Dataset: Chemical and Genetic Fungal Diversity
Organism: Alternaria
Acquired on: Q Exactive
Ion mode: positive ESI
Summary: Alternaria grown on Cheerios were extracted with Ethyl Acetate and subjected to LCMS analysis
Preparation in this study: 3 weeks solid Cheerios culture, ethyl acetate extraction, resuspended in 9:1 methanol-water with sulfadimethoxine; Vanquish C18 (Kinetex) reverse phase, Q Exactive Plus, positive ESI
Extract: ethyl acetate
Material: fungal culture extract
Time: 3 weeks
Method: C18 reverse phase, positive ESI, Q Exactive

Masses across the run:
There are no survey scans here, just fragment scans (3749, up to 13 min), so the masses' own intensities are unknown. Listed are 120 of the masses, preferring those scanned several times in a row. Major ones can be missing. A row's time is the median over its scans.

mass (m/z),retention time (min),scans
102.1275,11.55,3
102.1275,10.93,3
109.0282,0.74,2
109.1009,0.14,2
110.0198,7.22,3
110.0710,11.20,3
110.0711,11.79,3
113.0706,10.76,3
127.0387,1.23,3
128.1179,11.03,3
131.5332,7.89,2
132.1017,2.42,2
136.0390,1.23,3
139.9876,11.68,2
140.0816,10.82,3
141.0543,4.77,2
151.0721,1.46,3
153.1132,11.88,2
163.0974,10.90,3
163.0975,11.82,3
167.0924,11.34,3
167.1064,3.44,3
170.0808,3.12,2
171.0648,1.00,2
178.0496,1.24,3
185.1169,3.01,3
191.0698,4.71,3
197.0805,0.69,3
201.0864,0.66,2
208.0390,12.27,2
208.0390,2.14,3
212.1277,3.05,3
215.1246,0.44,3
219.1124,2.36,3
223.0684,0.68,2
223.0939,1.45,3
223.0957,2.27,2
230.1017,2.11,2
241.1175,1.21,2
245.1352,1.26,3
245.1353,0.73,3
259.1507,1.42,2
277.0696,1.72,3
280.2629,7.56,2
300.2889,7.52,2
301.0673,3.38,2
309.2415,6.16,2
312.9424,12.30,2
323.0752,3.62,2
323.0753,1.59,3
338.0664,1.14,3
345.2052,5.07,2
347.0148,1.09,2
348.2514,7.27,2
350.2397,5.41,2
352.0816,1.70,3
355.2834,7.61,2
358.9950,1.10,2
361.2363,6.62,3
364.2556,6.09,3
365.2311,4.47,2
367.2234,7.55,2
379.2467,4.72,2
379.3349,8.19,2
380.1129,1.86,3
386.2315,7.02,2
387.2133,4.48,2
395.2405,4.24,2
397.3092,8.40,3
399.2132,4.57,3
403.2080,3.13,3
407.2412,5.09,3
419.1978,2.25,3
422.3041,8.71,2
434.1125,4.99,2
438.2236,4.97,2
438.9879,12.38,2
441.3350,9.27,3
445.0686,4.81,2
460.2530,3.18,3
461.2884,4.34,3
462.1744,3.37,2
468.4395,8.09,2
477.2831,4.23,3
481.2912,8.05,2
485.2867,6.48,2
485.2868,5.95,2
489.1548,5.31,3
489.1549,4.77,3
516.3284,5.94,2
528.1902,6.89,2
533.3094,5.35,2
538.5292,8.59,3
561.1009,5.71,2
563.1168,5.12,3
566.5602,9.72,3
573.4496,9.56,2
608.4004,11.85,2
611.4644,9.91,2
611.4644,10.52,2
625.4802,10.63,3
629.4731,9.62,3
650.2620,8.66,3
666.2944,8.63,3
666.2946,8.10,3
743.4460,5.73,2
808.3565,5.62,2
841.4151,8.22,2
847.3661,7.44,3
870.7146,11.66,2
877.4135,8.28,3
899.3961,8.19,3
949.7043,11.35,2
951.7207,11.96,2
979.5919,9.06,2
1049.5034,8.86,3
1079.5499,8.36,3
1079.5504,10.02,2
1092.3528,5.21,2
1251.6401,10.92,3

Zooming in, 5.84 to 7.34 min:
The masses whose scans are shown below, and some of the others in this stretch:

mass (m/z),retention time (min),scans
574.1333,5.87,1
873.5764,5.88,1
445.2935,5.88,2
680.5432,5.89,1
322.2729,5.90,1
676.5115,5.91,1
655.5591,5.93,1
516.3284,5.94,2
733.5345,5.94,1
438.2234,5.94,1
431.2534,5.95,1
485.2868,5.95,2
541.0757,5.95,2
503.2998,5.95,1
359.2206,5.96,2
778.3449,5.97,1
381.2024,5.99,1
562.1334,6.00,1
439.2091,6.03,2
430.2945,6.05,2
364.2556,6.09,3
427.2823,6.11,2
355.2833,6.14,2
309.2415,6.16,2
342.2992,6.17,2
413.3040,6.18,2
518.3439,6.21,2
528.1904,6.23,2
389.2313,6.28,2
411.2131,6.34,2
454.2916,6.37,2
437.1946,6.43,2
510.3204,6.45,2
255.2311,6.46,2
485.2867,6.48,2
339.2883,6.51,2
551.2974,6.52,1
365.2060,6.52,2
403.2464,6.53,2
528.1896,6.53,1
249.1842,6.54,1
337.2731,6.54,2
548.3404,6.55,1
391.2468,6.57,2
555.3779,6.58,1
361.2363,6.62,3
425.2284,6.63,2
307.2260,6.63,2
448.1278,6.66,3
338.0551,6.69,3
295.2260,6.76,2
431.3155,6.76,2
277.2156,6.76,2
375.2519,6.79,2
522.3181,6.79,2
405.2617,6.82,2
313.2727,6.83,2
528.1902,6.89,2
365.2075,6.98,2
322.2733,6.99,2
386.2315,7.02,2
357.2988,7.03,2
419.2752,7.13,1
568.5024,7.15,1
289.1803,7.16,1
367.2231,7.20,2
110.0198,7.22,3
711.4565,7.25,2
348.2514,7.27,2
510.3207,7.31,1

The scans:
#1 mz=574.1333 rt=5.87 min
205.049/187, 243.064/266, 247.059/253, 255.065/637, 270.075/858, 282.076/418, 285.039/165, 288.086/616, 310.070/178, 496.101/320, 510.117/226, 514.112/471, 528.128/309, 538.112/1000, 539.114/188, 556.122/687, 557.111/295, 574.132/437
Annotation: Composition C30H24NO11+; not identified further. (p = 0.99).
Annotated peaks:
574.132: C30H24NO11+ (precursor)
556.122: C30H22NO10+ loss of H2O
538.112: C30H20NO9+ loss of 2 H2O
528.128: C29H22NO9+ loss of CH2O2
514.112: C28H20NO9+ loss of C2H4O2
510.117: C29H20NO8+ loss of CH2O2 + H2O
496.101: C28H18NO8+ loss of C2H6O3
310.070: C17H12NO5+
288.086: C15H14NO5+
285.039: C15H9O6+
282.076: C16H12NO4+
270.075: C15H12NO4+
255.065: C15H11O4+
247.059: C13H11O5+
243.064: C14H11O4+
205.049: C11H9O4+

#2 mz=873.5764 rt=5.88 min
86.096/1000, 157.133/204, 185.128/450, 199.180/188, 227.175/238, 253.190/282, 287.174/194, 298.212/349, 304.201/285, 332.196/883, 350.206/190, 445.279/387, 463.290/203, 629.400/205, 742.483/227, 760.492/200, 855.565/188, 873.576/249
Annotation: Precursor loses H2O to 855.565. Low-mass fragments fit 157.133 C8H17N2O+, 86.096 C5H12N+. No confident formula. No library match.

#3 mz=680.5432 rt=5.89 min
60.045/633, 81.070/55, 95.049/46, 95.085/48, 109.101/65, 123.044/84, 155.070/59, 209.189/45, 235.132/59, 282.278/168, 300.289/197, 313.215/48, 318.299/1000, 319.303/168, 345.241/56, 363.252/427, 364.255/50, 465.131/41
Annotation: Ranked ion formulas (unconfirmed): C40H74NO7+ 0.79. The first would be C40H73NO7 as [M+H]+. Assuming C40H74NO7+: fragments: 363.252 C22H35O4+, 345.241 C22H33O3+, 318.299 C18H40NO3+, 313.215 C21H29O2+, 300.289 C18H38NO2+, 282.278 C18H36NO+, 235.132 C14H19O3+, 209.189 C14H25O+, 155.070 C8H11O3+, 123.044 C7H7O2+, 109.101 C8H13+, 95.085 C7H11+, 95.049 C6H7O+, 81.070 C6H9+, 60.045 C2H6NO+. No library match.

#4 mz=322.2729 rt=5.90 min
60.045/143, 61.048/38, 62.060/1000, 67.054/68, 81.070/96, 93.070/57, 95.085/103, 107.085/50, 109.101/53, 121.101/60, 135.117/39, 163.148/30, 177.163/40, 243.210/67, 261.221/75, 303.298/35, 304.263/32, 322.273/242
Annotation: Tentatively the lipid NAE 18:3 (C20H35NO2, [M+H]+). (p = 0.97).
Annotated peaks:
322.273: C20H36NO2+ (precursor)
261.221: C18H29O+ loss of C2H7NO
243.210: C18H27+
109.101: C8H13+
107.085: C8H11+
95.085: C7H11+
93.070: C7H9+
81.070: C6H9+
67.054: C5H7+
62.060: C2H8NO+
60.045: C2H6NO+

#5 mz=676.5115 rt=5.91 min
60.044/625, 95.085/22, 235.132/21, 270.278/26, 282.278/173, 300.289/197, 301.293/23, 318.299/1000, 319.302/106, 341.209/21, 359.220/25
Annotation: Low-mass fragments fit 60.044 C2H6NO+. Ranked ion formulas (unconfirmed): C40H70NO7+ 0.43. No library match.

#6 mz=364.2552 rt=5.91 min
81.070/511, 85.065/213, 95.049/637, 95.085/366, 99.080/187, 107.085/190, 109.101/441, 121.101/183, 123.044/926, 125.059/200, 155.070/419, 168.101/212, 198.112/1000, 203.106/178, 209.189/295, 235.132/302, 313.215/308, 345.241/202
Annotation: Best ion formula, uncertain: C22H35O4+. The selected precursor is its M+1 isotope peak. (p = 0.75)

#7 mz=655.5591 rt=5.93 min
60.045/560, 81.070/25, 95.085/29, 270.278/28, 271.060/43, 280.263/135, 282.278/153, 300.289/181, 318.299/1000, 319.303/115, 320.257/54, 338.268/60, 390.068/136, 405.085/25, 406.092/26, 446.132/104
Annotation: Ion C38H75N2O6+, likely [M+H]+ of C38H74N2O6; structure open. (p = 0.72).
Annotated peaks:
338.268: C20H36NO3+
320.257: C20H34NO2+
318.299: C18H40NO3+
300.289: C18H38NO2+
282.278: C18H36NO+
280.263: C18H34NO+
60.045: C2H6NO+

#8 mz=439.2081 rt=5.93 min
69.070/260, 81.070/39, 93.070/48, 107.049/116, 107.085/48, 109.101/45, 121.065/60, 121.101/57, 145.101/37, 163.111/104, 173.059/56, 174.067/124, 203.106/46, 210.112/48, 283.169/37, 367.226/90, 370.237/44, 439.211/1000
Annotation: Ion C26H31O6+, likely [M+H]+ of C26H30O6; structure open. (p = 0.89).
Annotated peaks:
439.211: C26H31O6+ (precursor)
367.226: C24H31O3+ loss of C2O3
283.169: C19H23O2+
203.106: C13H15O2+
174.067: C11H10O2+•
173.059: C11H9O2+
163.111: C11H15O+
145.101: C11H13+
121.065: C8H9O+
109.101: C8H13+
107.085: C8H11+
107.049: C7H7O+
93.070: C7H9+
81.070: C6H9+
69.070: C5H9+
Ranked candidates for C26H30O6 [M+H]+:
0.10 CCC(C)C=CC=CC=CC(=O)C=C(O)C1=C2CC3=C(COC(C)C3)C(=O)C2(C)OC1=O (in silico)
0.90 not listed

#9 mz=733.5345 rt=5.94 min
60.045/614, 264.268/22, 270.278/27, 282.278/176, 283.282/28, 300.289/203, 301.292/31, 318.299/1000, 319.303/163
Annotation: Low-mass fragments fit 60.045 C2H6NO+. Ranked ion formulas (unconfirmed): C42H73N2O8+ 0.34. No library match.

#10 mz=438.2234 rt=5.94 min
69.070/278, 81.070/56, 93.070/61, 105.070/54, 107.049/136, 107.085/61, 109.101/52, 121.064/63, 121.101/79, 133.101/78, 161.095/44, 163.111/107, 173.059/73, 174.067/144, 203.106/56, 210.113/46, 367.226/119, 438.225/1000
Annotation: Best ion formula, uncertain: C24H33NNaO5+. This ion alone may not settle the call. (p = 0.85).
Annotated peaks:
438.225: C24H33NNaO5+ (precursor)
367.226: C24H31O3+ loss of H2NNaO2
210.113: C11H16NO3+
203.106: C13H15O2+
174.067: C11H10O2+•
173.059: C11H9O2+
163.111: C11H15O+
161.095: C11H13O+
133.101: C10H13+
121.064: C8H9O+
109.101: C8H13+
107.085: C8H11+
107.049: C7H7O+
105.070: C8H9+
93.070: C7H9+
81.070: C6H9+
69.070: C5H9+

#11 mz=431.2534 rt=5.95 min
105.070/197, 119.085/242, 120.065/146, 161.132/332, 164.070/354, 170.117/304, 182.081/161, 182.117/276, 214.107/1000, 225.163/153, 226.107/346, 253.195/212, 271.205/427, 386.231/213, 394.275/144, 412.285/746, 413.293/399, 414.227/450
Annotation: Best ion formula, uncertain: C24H35N2O5+. (p = 0.63).
Annotated peaks:
414.227: C24H32NO5+ loss of NH3
386.231: C23H32NO4+ loss of CH3NO
271.205: C19H27O+
253.195: C19H25+
226.107: C11H16NO4+
225.163: C17H21+
214.107: C10H16NO4+
182.117: C10H16NO2+
182.081: C9H12NO3+
170.117: C9H16NO2+
164.070: C9H10NO2+
161.132: C12H17+
120.065: C4H10NO3+
119.085: C9H11+
105.070: C8H9+

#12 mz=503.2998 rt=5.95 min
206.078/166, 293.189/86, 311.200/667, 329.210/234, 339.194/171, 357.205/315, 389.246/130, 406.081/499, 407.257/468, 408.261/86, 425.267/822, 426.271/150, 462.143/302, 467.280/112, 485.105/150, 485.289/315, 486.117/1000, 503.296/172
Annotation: Ion C29H43O7+, likely [M+H]+ of C29H42O7; structure open. (p = 0.77).
Annotated peaks:
503.296: C29H43O7+ (precursor)
485.289: C29H41O6+ loss of H2O
467.280: C29H39O5+ loss of 2 H2O
425.267: C27H37O4+ loss of C2H6O3
407.257: C27H35O3+
389.246: C27H33O2+
357.205: C22H29O4+
339.194: C22H27O3+
329.210: C21H29O3+
311.200: C21H27O2+
293.189: C21H25O+
Ranked candidates for C29H42O7 [M+H]+:
0.10 C=C1CCC2(OC1)OC1CC3C4CC=C5CC(OC(C)=O)C(O)C(O)C5(C)C4CC(O)C3(C)C1C2C
0.90 not listed

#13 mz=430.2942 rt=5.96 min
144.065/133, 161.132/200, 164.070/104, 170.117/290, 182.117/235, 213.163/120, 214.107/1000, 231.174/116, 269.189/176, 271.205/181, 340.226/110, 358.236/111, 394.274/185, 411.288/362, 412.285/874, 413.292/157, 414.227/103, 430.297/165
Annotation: Tentatively CCC(C)c1c(O)c(C(=O)C2C3C(C)CC(C)CC3C=CC2C2(C)OC2C)c(O)n1C (C26H39NO4, [M+H]+). (p = 0.55).
Annotated peaks:
430.297: C26H40NO4+ (precursor)
413.292: C26H39NO3+•
412.285: C26H38NO3+ loss of H2O
394.274: C26H36NO2+ loss of 2 H2O
358.236: C22H32NO3+ loss of C4H8O
340.226: C22H30NO2+ loss of C4H10O2
271.205: C19H27O+
269.189: C19H25O+
231.174: C16H23O+
214.107: C10H16NO4+
213.163: C16H21+
182.117: C10H16NO2+
170.117: C9H16NO2+
164.070: C9H10NO2+
161.132: C12H17+
144.065: C6H10NO3+
Ranked candidates for C26H39NO4 [M+H]+:
0.55 CCC(C)c1c(O)c(C(=O)C2C3C(C)CC(C)CC3C=CC2C2(C)OC2C)c(O)n1C
0.06 C=C(C(C)O)C1C=CC2CC(C)CC(C)C2C1C(O)=C1C(=O)C(C(C)CC)N(C)C1=O
0.05 CC1=CC2CC(C)CC(C)C2C(C(=O)C2=C(O)C(C(C)C)N(C)C2=O)C1C1(C)OC1C
0.03 CC(C)CC1C(=O)C(=C(O)C2C3C(C)CC(C)CC3C=CC2C2(C)OC2C)C(=O)N1C
0.31 not listed

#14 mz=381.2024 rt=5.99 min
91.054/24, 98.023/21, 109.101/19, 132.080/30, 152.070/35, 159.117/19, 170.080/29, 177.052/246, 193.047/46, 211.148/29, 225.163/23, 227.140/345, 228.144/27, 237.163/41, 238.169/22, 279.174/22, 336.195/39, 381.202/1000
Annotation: Best ion formula, uncertain: C22H30NaO4+. (p = 0.69).
Annotated peaks:
381.202: C22H30NaO4+ (precursor)
279.174: C20H23O+
237.163: C18H21+
227.140: C14H20NaO+
225.163: C17H21+
211.148: C16H19+
193.047: C8H10NaO4+
177.052: C8H10NaO3+
159.117: C12H15+
109.101: C8H13+
91.054: C7H7+
Ranked candidates for C22H30O4 [M+Na]+:
0.25 Canrenoic acid, CC12CCC(=O)C=C1C=CC1C2CCC2(C)C1CCC2(O)CCC(=O)O
0.75 not listed

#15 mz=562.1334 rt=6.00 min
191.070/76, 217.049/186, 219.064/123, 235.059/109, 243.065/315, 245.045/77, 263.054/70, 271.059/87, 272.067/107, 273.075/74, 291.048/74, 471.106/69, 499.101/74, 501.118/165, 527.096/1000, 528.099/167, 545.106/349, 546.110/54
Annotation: Ion C29H24NO11+, likely [M+NH4]+ of C29H20O11; structure open. (p = 0.97).
Annotated peaks:
545.106: C29H21O11+ loss of NH3
527.096: C29H19O10+ loss of H2O + NH3
501.118: C28H21O9+ loss of CH3NO2
499.101: C28H19O9+ loss of CH5NO2
471.106: C27H19O8+ loss of C2H5NO3
291.048: C14H11O7+
273.075: C15H13O5+
272.067: C15H12O5+•
271.059: C15H11O5+
263.054: C13H11O6+
245.045: C13H9O5+
243.065: C14H11O4+
235.059: C12H11O5+
219.064: C12H11O4+
217.049: C12H9O4+
191.070: C11H11O3+

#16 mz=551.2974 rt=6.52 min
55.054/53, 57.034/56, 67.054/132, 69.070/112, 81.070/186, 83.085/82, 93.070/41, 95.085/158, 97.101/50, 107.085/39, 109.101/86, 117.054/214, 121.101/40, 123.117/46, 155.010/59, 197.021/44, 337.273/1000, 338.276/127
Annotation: Best ion formula, uncertain: C26H48O10P+.
Annotated peaks:
337.273: C21H37O3+
197.021: C5H10O6P+
155.010: C3H8O5P+
123.117: C9H15+
117.054: C5H9O3+
109.101: C8H13+
97.101: C7H13+
95.085: C7H11+
93.070: C7H9+
83.085: C6H11+
81.070: C6H9+
69.070: C5H9+
67.054: C5H7+
57.034: C3H5O+
55.054: C4H7+

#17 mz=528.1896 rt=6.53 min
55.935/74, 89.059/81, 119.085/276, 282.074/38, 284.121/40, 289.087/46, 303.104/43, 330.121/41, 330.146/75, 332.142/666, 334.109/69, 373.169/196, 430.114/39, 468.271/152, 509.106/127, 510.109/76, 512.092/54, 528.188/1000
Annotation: Likely Adavivint, CC(C)CC(=O)Nc1cncc(-c2ccc3[nH]nc(-c4nc5c(-c6cccc(F)c6)cncc5[nH]4)c3c2)c1 or a close isomer (C29H24FN7O, [M+Na]+). A better scan would help confirm this. (p = 0.72).
Annotated peaks:
528.188: C29H24FN7NaO+ (precursor)
334.109: C18H13FN5O+
303.104: C18H12FN4+
282.074: C15H9N5Na+
119.085: C9H11+
Ranked candidates for C29H24FN7O [M+Na]+:
0.44 Adavivint, CC(C)CC(=O)Nc1cncc(-c2ccc3[nH]nc(-c4nc5c(-c6cccc(F)c6)cncc5[nH]4)c3c2)c1
0.56 not listed

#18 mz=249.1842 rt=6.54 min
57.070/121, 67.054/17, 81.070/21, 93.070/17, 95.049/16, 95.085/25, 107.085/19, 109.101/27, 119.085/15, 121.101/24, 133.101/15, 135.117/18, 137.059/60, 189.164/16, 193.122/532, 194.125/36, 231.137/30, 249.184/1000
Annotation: [M+H]+ of C16H24O2, probably 3',5'-Bis(tert-butyl)-4'-hydroxyacetophenone, CC(=O)c1cc(C(C)(C)C)c(O)c(C(C)(C)C)c1. (p = 0.71).
Annotated peaks:
249.184: C16H25O2+ (precursor)
193.122: C12H17O2+ from *c1cc(C(C)=O)cc(C(C)(C)C)c1O
137.059: C8H9O2+
109.101: C8H13+
95.085: C7H11+
57.070: C4H9+ from *C(C)(C)C
Ranked candidates for C16H24O2 [M+H]+:
0.71 3',5'-Bis(tert-butyl)-4'-hydroxyacetophenone, CC(=O)c1cc(C(C)(C)C)c(O)c(C(C)(C)C)c1
0.03 1-(3,5-ditert-butyl-2-hydroxyphenyl)ethanone, CC(=O)c1cc(C(C)(C)C)cc(C(C)(C)C)c1O
0.03 7-tert-butyl-2,2,8-trimethyl-3,4-dihydrochromen-6-ol, Cc1c2c(cc(O)c1C(C)(C)C)CCC(C)(C)O2
0.23 not listed

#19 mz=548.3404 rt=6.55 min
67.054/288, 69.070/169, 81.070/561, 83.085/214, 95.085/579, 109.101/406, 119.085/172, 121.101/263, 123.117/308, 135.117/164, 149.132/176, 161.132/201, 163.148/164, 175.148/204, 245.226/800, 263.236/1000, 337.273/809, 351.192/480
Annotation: Ion C27H50NO10+, likely [M+NH4]+ of C27H46O10; structure open. (p = 0.91). Likely class: Fatty Acyls.
Annotated peaks:
337.273: C21H37O3+
263.236: C18H31O+
245.226: C18H29+
175.148: C13H19+
163.148: C12H19+
161.132: C12H17+
149.132: C11H17+
135.117: C10H15+
123.117: C9H15+
119.085: C9H11+
109.101: C8H13+
95.085: C7H11+
83.085: C6H11+
81.070: C6H9+
69.070: C5H9+
67.054: C5H7+

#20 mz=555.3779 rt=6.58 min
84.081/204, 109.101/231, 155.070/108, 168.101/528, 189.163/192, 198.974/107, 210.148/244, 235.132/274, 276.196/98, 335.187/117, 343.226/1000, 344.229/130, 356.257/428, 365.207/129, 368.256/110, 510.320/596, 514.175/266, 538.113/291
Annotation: Best ion formula, uncertain: C33H51N2O5+. (p = 0.72).
Annotated peaks:
510.320: C31H44NO5+ loss of C2H7N
368.256: C21H36O5+•
365.207: C19H29N2O5+
356.257: C23H34NO2+
343.226: C22H31O3+
335.187: C22H25NO2+•
276.196: C17H26NO2+
235.132: C14H19O3+
210.148: C12H20NO2+
189.163: C14H21+
168.101: C9H14NO2+
155.070: C8H11O3+
109.101: C8H13+
84.081: C5H10N+

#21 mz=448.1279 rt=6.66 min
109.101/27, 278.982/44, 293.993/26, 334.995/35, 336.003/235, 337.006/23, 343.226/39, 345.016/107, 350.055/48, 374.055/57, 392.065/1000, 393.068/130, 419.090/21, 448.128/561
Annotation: Likely metal adduct ion. (p = 0.50)

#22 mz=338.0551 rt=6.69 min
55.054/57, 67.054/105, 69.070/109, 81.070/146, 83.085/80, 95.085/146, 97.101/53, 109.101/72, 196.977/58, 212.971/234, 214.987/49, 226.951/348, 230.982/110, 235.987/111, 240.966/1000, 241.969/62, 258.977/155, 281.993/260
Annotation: Likely inorganic or metal-containing ion. (p = 0.80)

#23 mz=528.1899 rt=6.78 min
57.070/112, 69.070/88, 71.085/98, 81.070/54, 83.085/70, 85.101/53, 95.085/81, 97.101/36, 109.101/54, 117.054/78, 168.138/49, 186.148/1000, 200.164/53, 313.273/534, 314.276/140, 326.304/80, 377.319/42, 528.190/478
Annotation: Best ion formula, uncertain: C29H24FN7NaO+. A better scan would help confirm this.

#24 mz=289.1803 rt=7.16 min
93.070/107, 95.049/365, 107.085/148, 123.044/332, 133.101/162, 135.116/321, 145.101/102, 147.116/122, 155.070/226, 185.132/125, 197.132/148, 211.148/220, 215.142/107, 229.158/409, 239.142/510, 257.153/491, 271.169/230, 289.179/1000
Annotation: Best ion formula, uncertain: C18H25O3+. A better scan would help confirm this. (p = 0.54).
Annotated peaks:
289.179: C18H25O3+ (precursor)
271.169: C18H23O2+ loss of H2O
257.153: C17H21O2+ loss of CH4O
239.142: C17H19O+
229.158: C16H21O+ loss of C2H4O2
215.142: C15H19O+ loss of C3H6O2
211.148: C16H19+ loss of C2H6O3
197.132: C15H17+ loss of C3H8O3
185.132: C14H17+
155.070: C8H11O3+
147.116: C11H15+
145.101: C11H13+
135.116: C10H15+
133.101: C10H13+
123.044: C7H7O2+
107.085: C8H11+
95.049: C6H7O+
93.070: C7H9+
Ranked candidates for C18H24O3 [M+H]+:
0.17 prosolanapyrone I, CC=CC=CCCCCC=Cc1cc(OC)c(C)c(=O)o1
0.83 not listed

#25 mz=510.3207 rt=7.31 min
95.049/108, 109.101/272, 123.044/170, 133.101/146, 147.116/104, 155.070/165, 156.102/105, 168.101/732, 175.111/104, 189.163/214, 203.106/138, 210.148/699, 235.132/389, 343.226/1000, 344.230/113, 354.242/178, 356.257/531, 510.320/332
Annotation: Best ion formula, uncertain: C31H44NO5+. (p = 0.79).
Annotated peaks:
510.320: C31H44NO5+ (precursor)
356.257: C23H34NO2+
354.242: C23H32NO2+
343.226: C22H31O3+
235.132: C14H19O3+
210.148: C12H20NO2+
203.106: C13H15O2+
189.163: C14H21+
175.111: C12H15O+
168.101: C9H14NO2+
156.102: C8H14NO2+
155.070: C8H11O3+
147.116: C11H15+
133.101: C10H13+
123.044: C7H7O2+
109.101: C8H13+
95.049: C6H7O+

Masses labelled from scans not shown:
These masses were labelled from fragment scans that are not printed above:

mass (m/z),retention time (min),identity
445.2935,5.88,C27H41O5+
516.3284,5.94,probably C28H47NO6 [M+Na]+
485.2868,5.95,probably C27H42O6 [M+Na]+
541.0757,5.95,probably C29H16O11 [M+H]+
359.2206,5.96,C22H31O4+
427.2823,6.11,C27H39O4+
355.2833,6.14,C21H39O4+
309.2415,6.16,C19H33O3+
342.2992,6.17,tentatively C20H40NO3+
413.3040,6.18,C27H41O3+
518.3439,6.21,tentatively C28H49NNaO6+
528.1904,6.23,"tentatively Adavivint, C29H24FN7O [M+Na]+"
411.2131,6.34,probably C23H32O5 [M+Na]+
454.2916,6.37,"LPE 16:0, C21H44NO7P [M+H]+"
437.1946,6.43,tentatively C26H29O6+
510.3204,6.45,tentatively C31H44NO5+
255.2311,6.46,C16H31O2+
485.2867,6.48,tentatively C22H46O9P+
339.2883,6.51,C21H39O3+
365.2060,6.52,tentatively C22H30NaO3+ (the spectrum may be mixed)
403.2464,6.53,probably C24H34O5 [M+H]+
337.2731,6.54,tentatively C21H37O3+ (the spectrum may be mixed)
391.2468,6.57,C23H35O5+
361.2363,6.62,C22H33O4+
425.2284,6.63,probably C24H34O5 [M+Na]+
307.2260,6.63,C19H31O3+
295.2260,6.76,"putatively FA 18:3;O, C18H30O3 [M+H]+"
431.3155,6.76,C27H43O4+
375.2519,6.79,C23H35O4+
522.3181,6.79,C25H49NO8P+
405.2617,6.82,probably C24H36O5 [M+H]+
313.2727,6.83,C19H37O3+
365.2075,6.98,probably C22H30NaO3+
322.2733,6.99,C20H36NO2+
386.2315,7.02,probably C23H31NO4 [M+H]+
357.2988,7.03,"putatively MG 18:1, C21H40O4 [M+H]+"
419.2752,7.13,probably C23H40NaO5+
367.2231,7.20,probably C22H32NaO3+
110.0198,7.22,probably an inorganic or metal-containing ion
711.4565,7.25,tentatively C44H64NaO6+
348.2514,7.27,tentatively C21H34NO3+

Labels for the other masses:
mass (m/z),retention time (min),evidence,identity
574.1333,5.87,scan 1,C30H24NO11+
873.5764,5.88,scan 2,unknown
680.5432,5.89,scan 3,unknown
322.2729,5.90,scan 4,"tentatively NAE 18:3, C20H35NO2 [M+H]+"
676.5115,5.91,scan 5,unknown
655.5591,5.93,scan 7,probably C38H74N2O6 [M+H]+
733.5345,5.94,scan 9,unknown
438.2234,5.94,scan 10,tentatively C24H33NNaO5+
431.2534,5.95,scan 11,tentatively C24H35N2O5+
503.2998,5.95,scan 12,probably C29H42O7 [M+H]+
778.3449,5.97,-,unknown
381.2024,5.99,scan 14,tentatively C22H30NaO4+
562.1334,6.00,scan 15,probably C29H20O11 [M+NH4]+
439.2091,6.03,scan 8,probably C26H30O6 [M+H]+
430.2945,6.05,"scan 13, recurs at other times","tentatively CCC(C)c1c(O)c(C(=O)C2C3C(C)CC(C)CC3C=CC2C2(C)OC2C)c(O)n1C, C26H39NO4 [M+H]+ (perhaps background, or a peak's tail)"
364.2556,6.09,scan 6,perhaps an isotope peak of C22H35O4+
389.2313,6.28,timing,probably [M+H]+ of the molecule that gives 411.2131 (C23H32O5)
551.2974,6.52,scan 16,tentatively C26H48O10P+
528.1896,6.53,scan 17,"likely Adavivint or an isomer, C29H24FN7O [M+Na]+"
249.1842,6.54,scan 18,"likely 3',5'-Bis(tert-butyl)-4'-hydroxyacetophenone, C16H24O2 [M+H]+, usually a lab contaminant"
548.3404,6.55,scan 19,probably C27H46O10 [M+NH4]+
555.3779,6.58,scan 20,tentatively C33H51N2O5+
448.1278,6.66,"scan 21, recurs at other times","probably a metal adduct ion (perhaps background, or a peak's tail)"
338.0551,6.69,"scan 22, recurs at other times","probably an inorganic or metal-containing ion (perhaps background, or a peak's tail)"
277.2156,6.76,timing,probably [M+H-H2O]+ of the molecule that gives 295.2260 (putatively FA 18:3;O)
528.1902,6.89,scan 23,tentatively C29H24FN7NaO+
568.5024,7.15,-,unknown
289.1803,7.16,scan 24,tentatively C18H25O3+
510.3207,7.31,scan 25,tentatively C31H44NO5+

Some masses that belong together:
- At 6.34 min, 2 masses probably come from one molecule, C23H32O5: 411.2131 [M+Na]+ and 389.2313 [M+H]+.
- At 6.76 min, 2 masses probably come from one molecule, putatively FA 18:3;O (C18H30O3): 295.2260 [M+H]+ and 277.2156 [M+H-H2O]+.